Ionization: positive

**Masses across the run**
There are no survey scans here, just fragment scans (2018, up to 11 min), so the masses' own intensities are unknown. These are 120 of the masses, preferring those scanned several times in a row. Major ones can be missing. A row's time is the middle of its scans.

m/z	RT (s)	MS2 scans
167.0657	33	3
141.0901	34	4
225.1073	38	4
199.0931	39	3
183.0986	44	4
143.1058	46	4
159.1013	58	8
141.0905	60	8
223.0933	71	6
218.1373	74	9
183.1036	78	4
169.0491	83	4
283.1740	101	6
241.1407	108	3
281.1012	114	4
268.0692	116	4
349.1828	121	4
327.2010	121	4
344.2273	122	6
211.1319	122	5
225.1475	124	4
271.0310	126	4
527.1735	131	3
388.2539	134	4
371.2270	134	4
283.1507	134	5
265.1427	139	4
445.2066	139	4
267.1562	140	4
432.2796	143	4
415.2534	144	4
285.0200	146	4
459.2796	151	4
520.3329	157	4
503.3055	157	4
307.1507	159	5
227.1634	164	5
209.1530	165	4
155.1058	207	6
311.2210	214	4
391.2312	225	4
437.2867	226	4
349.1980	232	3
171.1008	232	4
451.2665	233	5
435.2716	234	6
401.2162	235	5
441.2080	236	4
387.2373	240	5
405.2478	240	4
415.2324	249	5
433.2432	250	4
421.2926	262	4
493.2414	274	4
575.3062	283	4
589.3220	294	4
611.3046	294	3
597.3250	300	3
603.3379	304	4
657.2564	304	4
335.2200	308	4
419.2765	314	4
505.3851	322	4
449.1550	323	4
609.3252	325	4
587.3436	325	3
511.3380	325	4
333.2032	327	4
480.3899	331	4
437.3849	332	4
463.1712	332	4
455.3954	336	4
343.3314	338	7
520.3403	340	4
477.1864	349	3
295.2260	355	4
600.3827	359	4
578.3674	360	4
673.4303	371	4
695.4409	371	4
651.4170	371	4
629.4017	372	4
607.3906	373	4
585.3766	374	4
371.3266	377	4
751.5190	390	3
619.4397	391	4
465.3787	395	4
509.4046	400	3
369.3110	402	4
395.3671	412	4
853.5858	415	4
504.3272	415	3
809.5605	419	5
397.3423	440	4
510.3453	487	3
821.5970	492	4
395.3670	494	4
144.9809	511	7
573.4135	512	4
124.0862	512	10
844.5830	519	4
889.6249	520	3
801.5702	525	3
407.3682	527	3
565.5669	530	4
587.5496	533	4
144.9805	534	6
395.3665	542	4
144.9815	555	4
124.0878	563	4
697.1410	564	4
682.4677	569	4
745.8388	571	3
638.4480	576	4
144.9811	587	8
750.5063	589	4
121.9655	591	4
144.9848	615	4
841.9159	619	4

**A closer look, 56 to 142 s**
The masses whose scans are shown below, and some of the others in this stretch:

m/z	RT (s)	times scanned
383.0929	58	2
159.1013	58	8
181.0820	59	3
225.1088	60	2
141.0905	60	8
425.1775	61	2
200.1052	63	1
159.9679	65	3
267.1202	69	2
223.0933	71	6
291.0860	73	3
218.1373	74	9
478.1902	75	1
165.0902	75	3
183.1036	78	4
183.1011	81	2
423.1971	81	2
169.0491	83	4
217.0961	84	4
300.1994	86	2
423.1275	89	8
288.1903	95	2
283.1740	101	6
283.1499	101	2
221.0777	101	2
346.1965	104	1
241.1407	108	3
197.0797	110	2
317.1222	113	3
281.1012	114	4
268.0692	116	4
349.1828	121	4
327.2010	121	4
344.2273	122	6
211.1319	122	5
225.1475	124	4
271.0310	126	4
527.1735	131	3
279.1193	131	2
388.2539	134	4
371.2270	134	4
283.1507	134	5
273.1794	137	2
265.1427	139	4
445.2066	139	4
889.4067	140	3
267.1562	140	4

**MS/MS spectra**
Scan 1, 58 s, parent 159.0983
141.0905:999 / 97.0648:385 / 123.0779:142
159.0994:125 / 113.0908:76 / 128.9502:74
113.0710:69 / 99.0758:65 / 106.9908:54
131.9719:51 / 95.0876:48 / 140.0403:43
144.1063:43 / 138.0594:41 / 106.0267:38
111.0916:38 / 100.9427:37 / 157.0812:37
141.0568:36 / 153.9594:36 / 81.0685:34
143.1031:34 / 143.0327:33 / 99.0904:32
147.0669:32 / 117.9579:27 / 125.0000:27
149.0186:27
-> Precursor loses 2 H2O to 123.0779.

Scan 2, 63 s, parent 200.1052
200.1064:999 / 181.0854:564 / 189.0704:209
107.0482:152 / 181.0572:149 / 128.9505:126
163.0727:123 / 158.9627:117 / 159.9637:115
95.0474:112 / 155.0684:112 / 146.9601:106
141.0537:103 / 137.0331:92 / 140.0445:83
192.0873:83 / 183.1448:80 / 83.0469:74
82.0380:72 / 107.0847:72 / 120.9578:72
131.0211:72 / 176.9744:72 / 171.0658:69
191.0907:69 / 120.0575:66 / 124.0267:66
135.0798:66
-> Fragments with one fitting formula: 107.0847 C8H11+.

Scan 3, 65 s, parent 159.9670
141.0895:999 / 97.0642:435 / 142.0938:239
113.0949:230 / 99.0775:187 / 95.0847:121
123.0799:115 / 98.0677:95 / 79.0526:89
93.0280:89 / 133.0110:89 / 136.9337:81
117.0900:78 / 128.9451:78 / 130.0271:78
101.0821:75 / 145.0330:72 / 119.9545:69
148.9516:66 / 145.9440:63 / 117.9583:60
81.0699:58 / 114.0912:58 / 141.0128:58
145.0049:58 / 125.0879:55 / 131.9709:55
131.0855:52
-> Not annotated.

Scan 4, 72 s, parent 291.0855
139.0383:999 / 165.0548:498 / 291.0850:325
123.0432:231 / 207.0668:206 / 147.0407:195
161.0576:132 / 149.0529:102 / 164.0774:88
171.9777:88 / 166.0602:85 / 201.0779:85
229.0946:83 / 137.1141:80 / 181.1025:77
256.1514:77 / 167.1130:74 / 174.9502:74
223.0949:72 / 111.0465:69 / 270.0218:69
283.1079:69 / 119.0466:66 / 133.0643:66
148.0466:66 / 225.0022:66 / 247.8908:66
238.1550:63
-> The ion is C15H15O6+. Class: Flavonoids.
Annotated peaks: m/z 123.0432 C7H7O2+ (loss of C8H8O4) | m/z 133.0643 C9H9O+ (loss of C6H6O5) | m/z 139.0383 C7H7O3+ (loss of C8H8O3) | m/z 165.0548 C9H9O3+ (loss of C6H6O3) | m/z 291.0850 C15H15O6+ (precursor)
Structure candidates for C15H14O6 [M+H]+, most likely first: 2-(2,3-dihydroxyphenyl)-3,4-dihydro-2H-chromene-3,5,7-triol, Oc1cc(O)c2c(c1)OC(c1cccc(O)c1O)C(O)C2: 16% | epicatechin, Oc1cc(O)c2c(c1)OC(c1ccc(O)c(O)c1)C(O)C2: 12% | O=C1C=CC(C2Oc3cc(O)cc(O)c3CC2O)CC1=O: 7% | other: 65%

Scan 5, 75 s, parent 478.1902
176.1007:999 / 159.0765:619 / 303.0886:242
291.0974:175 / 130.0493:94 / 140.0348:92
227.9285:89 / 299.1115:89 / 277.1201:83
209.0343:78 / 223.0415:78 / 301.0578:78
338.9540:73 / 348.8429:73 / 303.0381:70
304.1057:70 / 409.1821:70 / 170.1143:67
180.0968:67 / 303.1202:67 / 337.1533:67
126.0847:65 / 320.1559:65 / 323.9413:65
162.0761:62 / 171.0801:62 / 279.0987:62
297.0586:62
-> Fragments with one fitting formula: 159.0765 C6H11N2O3+, 130.0493 C5H8NO3+.

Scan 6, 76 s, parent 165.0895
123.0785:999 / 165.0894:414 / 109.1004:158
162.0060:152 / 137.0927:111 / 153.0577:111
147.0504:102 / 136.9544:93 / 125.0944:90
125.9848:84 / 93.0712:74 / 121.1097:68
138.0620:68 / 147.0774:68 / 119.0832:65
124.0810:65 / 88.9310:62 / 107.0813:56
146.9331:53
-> Best ion formula, uncertain: C8H14NaO2+. A better scan would help confirm this.
Annotated peaks: m/z 123.0785 C6H12NaO+ (loss of C2H2O) | m/z 137.0927 C7H14NaO+ (loss of CO) | m/z 147.0774 C8H12NaO+ (loss of H2O) | m/z 165.0894 C8H14NaO2+ (precursor)

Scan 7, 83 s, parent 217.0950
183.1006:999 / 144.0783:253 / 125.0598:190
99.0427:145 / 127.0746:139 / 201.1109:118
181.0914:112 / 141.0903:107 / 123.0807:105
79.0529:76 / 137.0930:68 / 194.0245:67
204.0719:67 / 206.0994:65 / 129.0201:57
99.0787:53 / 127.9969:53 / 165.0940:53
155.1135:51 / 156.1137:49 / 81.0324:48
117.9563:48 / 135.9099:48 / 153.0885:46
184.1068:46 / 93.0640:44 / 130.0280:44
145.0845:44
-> Fragments with one fitting formula: 125.0598 C7H9O2+, 123.0807 C8H11O+.

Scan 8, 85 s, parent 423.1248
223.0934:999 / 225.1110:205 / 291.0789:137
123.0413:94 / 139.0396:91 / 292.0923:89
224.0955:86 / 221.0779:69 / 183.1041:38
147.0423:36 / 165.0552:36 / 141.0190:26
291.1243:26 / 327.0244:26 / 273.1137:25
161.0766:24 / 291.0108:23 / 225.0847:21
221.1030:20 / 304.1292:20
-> Best ion formula, uncertain: C18H24NaO10+. A better scan would help confirm this.
Annotated peaks: m/z 123.0413 C5H8NaO2+ | m/z 139.0396 C7H7O3+ | m/z 221.0779 C10H14NaO4+ | m/z 223.0934 C10H16NaO4+ | m/z 225.1110 C12H17O4+ (loss of C6H7NaO6)

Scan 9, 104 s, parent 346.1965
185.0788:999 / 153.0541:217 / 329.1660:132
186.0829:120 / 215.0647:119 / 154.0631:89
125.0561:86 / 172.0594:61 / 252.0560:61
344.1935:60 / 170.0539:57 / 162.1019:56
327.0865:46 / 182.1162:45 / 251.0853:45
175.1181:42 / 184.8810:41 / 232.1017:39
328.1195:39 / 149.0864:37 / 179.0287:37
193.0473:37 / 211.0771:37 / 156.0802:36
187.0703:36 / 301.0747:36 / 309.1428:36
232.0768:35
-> Candidate ion formulas, none certain: C15H28N3O6+, score 0.61. Top candidate: [M+H]+ of C15H27N3O6. Assuming C15H28N3O6+: assigned ions: 172.0594 C7H10NO4+, 162.1019 C9H12N3+, 153.0541 C8H9O3+, 125.0561 C2H9N2O4+.

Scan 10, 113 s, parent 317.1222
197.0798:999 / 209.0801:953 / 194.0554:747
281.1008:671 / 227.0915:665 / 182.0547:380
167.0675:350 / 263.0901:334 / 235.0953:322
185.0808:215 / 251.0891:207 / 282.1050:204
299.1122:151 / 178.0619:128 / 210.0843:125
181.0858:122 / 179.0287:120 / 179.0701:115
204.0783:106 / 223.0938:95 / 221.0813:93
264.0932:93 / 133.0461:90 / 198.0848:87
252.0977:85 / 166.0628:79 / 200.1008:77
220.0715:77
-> Likely formula C14H20O8 ([M+H]+, ion C14H21O8+).
Annotated peaks: m/z 178.0619 C10H10O3+• | m/z 179.0701 C10H11O3+ (loss of C4H10O5) | m/z 181.0858 C10H13O3+ (loss of C4H8O5) | m/z 185.0808 C9H13O4+ (loss of C5H8O4) | m/z 197.0798 C10H13O4+ (loss of C4H8O4) | m/z 204.0783 C12H12O3+• | m/z 209.0801 C11H13O4+ (loss of C3H8O4) | m/z 221.0813 C12H13O4+ | m/z 227.0915 C11H15O5+ (loss of C3H6O3) | m/z 235.0953 C13H15O4+ | m/z 263.0901 C14H15O5+ (loss of 3 H2O) | m/z 281.1008 C14H17O6+ (loss of 2 H2O) | m/z 299.1122 C14H19O7+ (loss of H2O)

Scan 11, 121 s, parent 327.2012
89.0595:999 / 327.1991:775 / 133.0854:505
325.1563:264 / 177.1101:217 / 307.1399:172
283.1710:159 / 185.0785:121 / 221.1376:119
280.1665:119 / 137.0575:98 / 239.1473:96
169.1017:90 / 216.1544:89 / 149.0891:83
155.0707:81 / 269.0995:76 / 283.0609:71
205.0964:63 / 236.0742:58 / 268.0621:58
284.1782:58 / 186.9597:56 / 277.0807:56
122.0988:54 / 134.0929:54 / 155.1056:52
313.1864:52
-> [M+H]+ of C14H30O8: heptaethylene glycol, OCCOCCOCCOCCOCCOCCOCCO. Class: Organooxygen compounds.
Annotated peaks: m/z 89.0595 C4H9O2+ (piece *CCOCCO) | m/z 133.0854 C6H13O3+ (piece *CCOCCOCCO) | m/z 155.0707 C8H11O3+ | m/z 155.1056 C9H15O2+ | m/z 169.1017 C13H13+ | m/z 221.1376 C10H21O5+ (piece *CCOCCOCCOCCOCCO) | m/z 313.1864 C13H29O8+ (loss of CH2) | m/z 327.1991 C14H31O8+ (precursor)
Structure candidates for C14H30O8 [M+H]+, most likely first: heptaethylene glycol, OCCOCCOCCOCCOCCOCCOCCO: 90% | other: 10%

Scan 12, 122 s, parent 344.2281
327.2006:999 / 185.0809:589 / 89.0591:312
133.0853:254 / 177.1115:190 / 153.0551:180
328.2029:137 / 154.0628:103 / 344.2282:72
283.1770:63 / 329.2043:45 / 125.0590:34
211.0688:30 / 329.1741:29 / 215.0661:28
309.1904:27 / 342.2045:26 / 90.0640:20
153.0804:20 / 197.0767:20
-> Elutes with scan 11, and together they fit one molecule, C14H30O8, as [M+H]+ there and [M+NH4]+ here. [M+NH4]+ of C14H30O8: heptaethylene glycol, OCCOCCOCCOCCOCCOCCOCCO. Class: Organooxygen compounds.
Annotated peaks: m/z 89.0591 C4H9O2+ (piece *CCOCCO) | m/z 133.0853 C6H13O3+ (piece *CCOCCOCCO) | m/z 153.0551 C8H9O3+ | m/z 154.0628 C8H10O3+• | m/z 177.1115 C8H17O4+ (piece *CCOCCOCCOCCO) | m/z 185.0809 C9H13O4+ | m/z 327.2006 C14H31O8+ (loss of NH3) | m/z 344.2282 C14H34NO8+ (precursor)
Structure candidates for C14H30O8 [M+NH4]+, most likely first: heptaethylene glycol, OCCOCCOCCOCCOCCOCCOCCO: 92% | other: 8%

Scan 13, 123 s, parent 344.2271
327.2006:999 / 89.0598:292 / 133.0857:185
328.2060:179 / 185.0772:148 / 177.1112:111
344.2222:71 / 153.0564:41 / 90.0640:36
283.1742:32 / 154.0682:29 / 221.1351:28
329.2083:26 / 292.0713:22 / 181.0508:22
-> Comes out with scan 11, and together they fit one molecule, C14H30O8, as [M+H]+ there and [M+NH4]+ here. [M+NH4]+ of C14H30O8: heptaethylene glycol, OCCOCCOCCOCCOCCOCCOCCO. Class: Organooxygen compounds.
Annotated peaks: m/z 89.0598 C4H9O2+ (piece *CCOCCO) | m/z 133.0857 C6H13O3+ (piece *CCOCCOCCO) | m/z 177.1112 C8H17O4+ (piece *CCOCCOCCOCCO) | m/z 327.2006 C14H31O8+ (loss of NH3)
Structure candidates for C14H30O8 [M+NH4]+, most likely first: heptaethylene glycol, OCCOCCOCCOCCOCCOCCOCCO: 94% | other: 6%

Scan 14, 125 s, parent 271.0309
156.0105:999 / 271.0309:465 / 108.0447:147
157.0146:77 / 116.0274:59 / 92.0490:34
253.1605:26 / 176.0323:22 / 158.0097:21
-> C9H10N4O2S2, seen as [M+H]+. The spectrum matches sulfamethizole, Cc1nnc(NS(=O)(=O)c2ccc(N)cc2)s1 (MSI level 2). Regioisomers cannot be ruled out by MS2. Belongs to Benzenoids / Benzene and substituted derivatives.
Annotated peaks: m/z 92.0490 C6H6N+ (piece *c1ccc(N)cc1) | m/z 108.0447 C6H6NO+ (loss of C3H5N3OS2) | m/z 116.0274 C3H6N3S+ (loss of C6H5NO2S) | m/z 156.0105 C6H6NO2S+ (piece *S(=O)(=O)c1ccc(N)cc1) | m/z 158.0097 C6H8NS2+ (loss of C3H3N3O2) | m/z 271.0309 C9H11N4O2S2+ (precursor)

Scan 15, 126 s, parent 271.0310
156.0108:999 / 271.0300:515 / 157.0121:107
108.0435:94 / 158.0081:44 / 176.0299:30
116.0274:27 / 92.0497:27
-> [M+H]+ of sulfamethizole (C9H10N4O2S2); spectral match. Cc1nnc(NS(=O)(=O)c2ccc(N)cc2)s1. Class: Benzenoids / Benzene and substituted derivatives.
Annotated peaks: m/z 92.0497 C6H6N+ (piece *c1ccc(N)cc1) | m/z 108.0435 C6H6NO+ (loss of C3H5N3OS2) | m/z 116.0274 C3H6N3S+ (loss of C6H5NO2S) | m/z 156.0108 C6H6NO2S+ (piece *S(=O)(=O)c1ccc(N)cc1) | m/z 158.0081 C6H8NS2+ (loss of C3H3N3O2) | m/z 271.0300 C9H11N4O2S2+ (precursor)

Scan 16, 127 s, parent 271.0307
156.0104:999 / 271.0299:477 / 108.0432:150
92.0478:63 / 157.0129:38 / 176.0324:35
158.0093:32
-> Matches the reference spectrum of sulfamethizole. Formula C9H10N4O2S2, ion [M+H]+, structure Cc1nnc(NS(=O)(=O)c2ccc(N)cc2)s1. Belongs to Benzenoids > Benzene and substituted derivatives.
Annotated peaks: m/z 108.0432 C4H4N4+• | m/z 156.0104 C6H6NO2S+ (piece *S(=O)(=O)c1ccc(N)cc1) | m/z 158.0093 C6H8NS2+ (loss of C3H3N3O2) | m/z 271.0299 C9H11N4O2S2+ (precursor)

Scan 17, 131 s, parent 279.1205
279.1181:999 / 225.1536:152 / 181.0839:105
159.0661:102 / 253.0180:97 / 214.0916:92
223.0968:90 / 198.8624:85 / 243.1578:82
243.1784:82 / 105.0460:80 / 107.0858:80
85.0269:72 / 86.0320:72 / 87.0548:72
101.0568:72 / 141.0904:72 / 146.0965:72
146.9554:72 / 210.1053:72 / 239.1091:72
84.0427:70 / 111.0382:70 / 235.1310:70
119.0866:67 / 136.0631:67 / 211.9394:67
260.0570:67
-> Best ion formula, uncertain: C13H20NaO5+. Another ion of the same compound would help confirm this.

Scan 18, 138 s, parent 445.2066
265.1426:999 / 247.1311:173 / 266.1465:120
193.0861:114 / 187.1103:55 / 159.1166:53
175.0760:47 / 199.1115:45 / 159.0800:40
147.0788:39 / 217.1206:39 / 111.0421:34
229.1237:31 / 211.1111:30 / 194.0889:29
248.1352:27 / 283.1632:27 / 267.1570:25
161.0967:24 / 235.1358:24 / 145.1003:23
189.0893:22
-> C21H32O10, [M+H]+, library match (level 2). SMILES C(=CC(C)=CC(=O)O)C1(O)C2(C)COC1(C)CC(OC1OC(CO)C(O)C(O)C1O)C2 Isomers are not excluded. (Lipids and lipid-like molecules > Prenol lipids).
Annotated peaks: m/z 145.1003 C11H13+ | m/z 159.0800 C11H11O+ | m/z 159.1166 C12H15+ | m/z 161.0967 C11H13O+ | m/z 193.0861 C11H13O3+ | m/z 199.1115 C14H15O+ | m/z 211.1111 C15H15O+ | m/z 265.1426 C15H21O4+ (loss of C6H12O6)

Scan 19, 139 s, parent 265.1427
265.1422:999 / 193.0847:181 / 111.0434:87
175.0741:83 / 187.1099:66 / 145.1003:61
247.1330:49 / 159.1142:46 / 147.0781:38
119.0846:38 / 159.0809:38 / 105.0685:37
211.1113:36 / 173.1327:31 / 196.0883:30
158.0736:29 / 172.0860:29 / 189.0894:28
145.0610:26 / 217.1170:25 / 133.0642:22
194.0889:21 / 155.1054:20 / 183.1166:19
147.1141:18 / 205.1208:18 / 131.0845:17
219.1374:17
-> The ion is C15H21O4+.
Annotated peaks: m/z 111.0434 C6H7O2+ (loss of C9H14O2) | m/z 119.0846 C9H11+ (loss of C6H10O4) | m/z 131.0845 C10H11+ (loss of C5H10O4) | m/z 133.0642 C9H9O+ (loss of C6H12O3) | m/z 145.1003 C11H13+ (loss of C4H8O4) | m/z 155.1054 C9H15O2+ (loss of C6H6O2) | m/z 159.0809 C11H11O+ (loss of C4H10O3) | m/z 173.1327 C13H17+ (loss of C2H4O4) | m/z 175.0741 C11H11O2+ (loss of C4H10O2) | m/z 183.1166 C14H15+ | m/z 193.0847 C11H13O3+ (loss of C4H8O) | m/z 196.0883 C14H12O+• | m/z 211.1113 C15H15O+ (loss of 3 H2O) | m/z 219.1374 C14H19O2+ (loss of CH2O2) | m/z 247.1330 C15H19O3+ (loss of H2O) | m/z 265.1422 C15H21O4+ (precursor)

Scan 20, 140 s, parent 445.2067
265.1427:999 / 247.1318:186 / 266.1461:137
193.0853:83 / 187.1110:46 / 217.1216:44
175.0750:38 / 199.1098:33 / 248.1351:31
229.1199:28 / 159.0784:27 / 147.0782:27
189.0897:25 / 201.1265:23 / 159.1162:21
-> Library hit: CC(C=CC1(O)C2(C)COC1(C)CC(OC1OC(CO)C(O)C(O)C1O)C2)=CC(=O)O; C21H32O10; [M+H]+. Isomers are not excluded. Belongs to Prenol lipids.
Annotated peaks: m/z 159.1162 C12H15+ | m/z 175.0750 C11H11O2+ | m/z 187.1110 C13H15O+ | m/z 189.0897 C12H13O2+ | m/z 193.0853 C11H13O3+ | m/z 201.1265 C14H17O+ | m/z 217.1216 C14H17O2+ | m/z 247.1318 C15H19O3+ (loss of C6H14O7) | m/z 265.1427 C15H21O4+ (loss of C6H12O6)

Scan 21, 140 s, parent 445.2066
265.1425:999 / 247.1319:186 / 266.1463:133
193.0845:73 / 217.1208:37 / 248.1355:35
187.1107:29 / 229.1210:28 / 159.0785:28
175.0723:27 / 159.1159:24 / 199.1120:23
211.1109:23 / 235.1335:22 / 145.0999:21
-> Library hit: CC(C=CC1(O)C2(C)COC1(C)CC(OC1OC(CO)C(O)C(O)C1O)C2)=CC(=O)O; C21H32O10; [M+H]+. No standard was run, so an isomer is possible. (Lipids and lipid-like molecules > Prenol lipids).
Annotated peaks: m/z 187.1107 C13H15O+ | m/z 199.1120 C14H15O+ | m/z 211.1109 C15H15O+ | m/z 229.1210 C15H17O2+ | m/z 235.1335 C14H19O3+ | m/z 247.1319 C15H19O3+ (loss of C6H14O7) | m/z 265.1425 C15H21O4+ (loss of C6H12O6)

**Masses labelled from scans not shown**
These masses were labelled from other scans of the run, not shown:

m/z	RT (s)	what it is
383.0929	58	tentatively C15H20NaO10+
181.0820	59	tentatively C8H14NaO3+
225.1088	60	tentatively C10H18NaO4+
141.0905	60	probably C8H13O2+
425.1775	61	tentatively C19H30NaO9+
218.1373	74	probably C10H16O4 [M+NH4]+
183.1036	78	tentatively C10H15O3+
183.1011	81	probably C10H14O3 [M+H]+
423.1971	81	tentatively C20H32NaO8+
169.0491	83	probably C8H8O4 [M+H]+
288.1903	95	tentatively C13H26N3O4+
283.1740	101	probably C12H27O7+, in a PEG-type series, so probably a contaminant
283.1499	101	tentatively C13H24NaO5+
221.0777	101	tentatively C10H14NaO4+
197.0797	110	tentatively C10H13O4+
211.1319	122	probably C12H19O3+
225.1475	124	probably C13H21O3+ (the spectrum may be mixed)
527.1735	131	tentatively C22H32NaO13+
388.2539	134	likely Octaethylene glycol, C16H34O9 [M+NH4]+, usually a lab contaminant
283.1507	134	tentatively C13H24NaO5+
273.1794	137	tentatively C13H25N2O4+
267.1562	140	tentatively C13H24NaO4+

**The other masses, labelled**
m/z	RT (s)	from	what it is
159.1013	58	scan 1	unassigned
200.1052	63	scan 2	unassigned
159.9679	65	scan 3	unassigned
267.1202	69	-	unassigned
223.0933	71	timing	probably [M+Na]+ of the molecule that gives 218.1373 (C10H16O4)
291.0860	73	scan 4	C15H15O6+
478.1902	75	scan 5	unassigned
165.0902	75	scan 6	tentatively C8H14NaO2+
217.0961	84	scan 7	unassigned
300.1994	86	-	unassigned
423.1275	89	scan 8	tentatively C18H24NaO10+
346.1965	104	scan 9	unassigned
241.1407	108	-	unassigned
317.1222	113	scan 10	probably C14H20O8 [M+H]+
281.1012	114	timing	probably [M+H-2H2O]+ of the molecule that gives 317.1222 (C14H20O8)
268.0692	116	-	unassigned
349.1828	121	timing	probably [M+Na]+ of the molecule that gives 327.2010 (heptaethylene glycol), usually a lab contaminant
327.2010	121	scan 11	heptaethylene glycol, C14H30O8 [M+H]+, usually a lab contaminant
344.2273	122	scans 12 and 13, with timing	probably [M+NH4]+ of the molecule that gives 327.2010 (heptaethylene glycol), usually a lab contaminant
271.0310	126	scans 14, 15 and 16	putatively sulfamethizole, C9H10N4O2S2 [M+H]+, often an added standard
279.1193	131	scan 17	tentatively C13H20NaO5+
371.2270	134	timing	probably [M+H]+ of the molecule that gives 388.2539 (likely Octaethylene glycol), usually a lab contaminant
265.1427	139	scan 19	C15H21O4+
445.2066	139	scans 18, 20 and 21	putatively CC(C=CC1(O)C2(C)COC1(C)CC(OC1OC(CO)C(O)C(O)C1O)C2)=CC(=O)O or an isomer, C21H32O10 [M+H]+
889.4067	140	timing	probably [2M+H]+ of the molecule that gives 445.2066 (C21H32O10)

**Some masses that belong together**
- At 74 s, 2 masses probably come from one molecule, C10H16O4: 218.1373 [M+NH4]+ and 223.0933 [M+Na]+.
- At 113 s, 2 masses probably come from one molecule, C14H20O8: 317.1222 [M+H]+ and 281.1012 [M+H-2H2O]+.
- At 121 s, 3 masses probably come from one molecule, heptaethylene glycol (C14H30O8), usually a lab contaminant: 327.2010 [M+H]+, 349.1828 [M+Na]+ and 344.2273 [M+NH4]+.
- At 134 s, 2 masses probably come from one molecule, likely Octaethylene glycol (C16H34O9), usually a lab contaminant: 388.2539 [M+NH4]+ and 371.2270 [M+H]+.
- At 139 s, 2 masses probably come from one molecule, putatively CC(C=CC1(O)C2(C)COC1(C)CC(OC1OC(CO)C(O)C(O)C1O)C2)=CC(=O)O or an isomer (C21H32O10): 445.2066 [M+H]+ and 889.4067 [2M+H]+.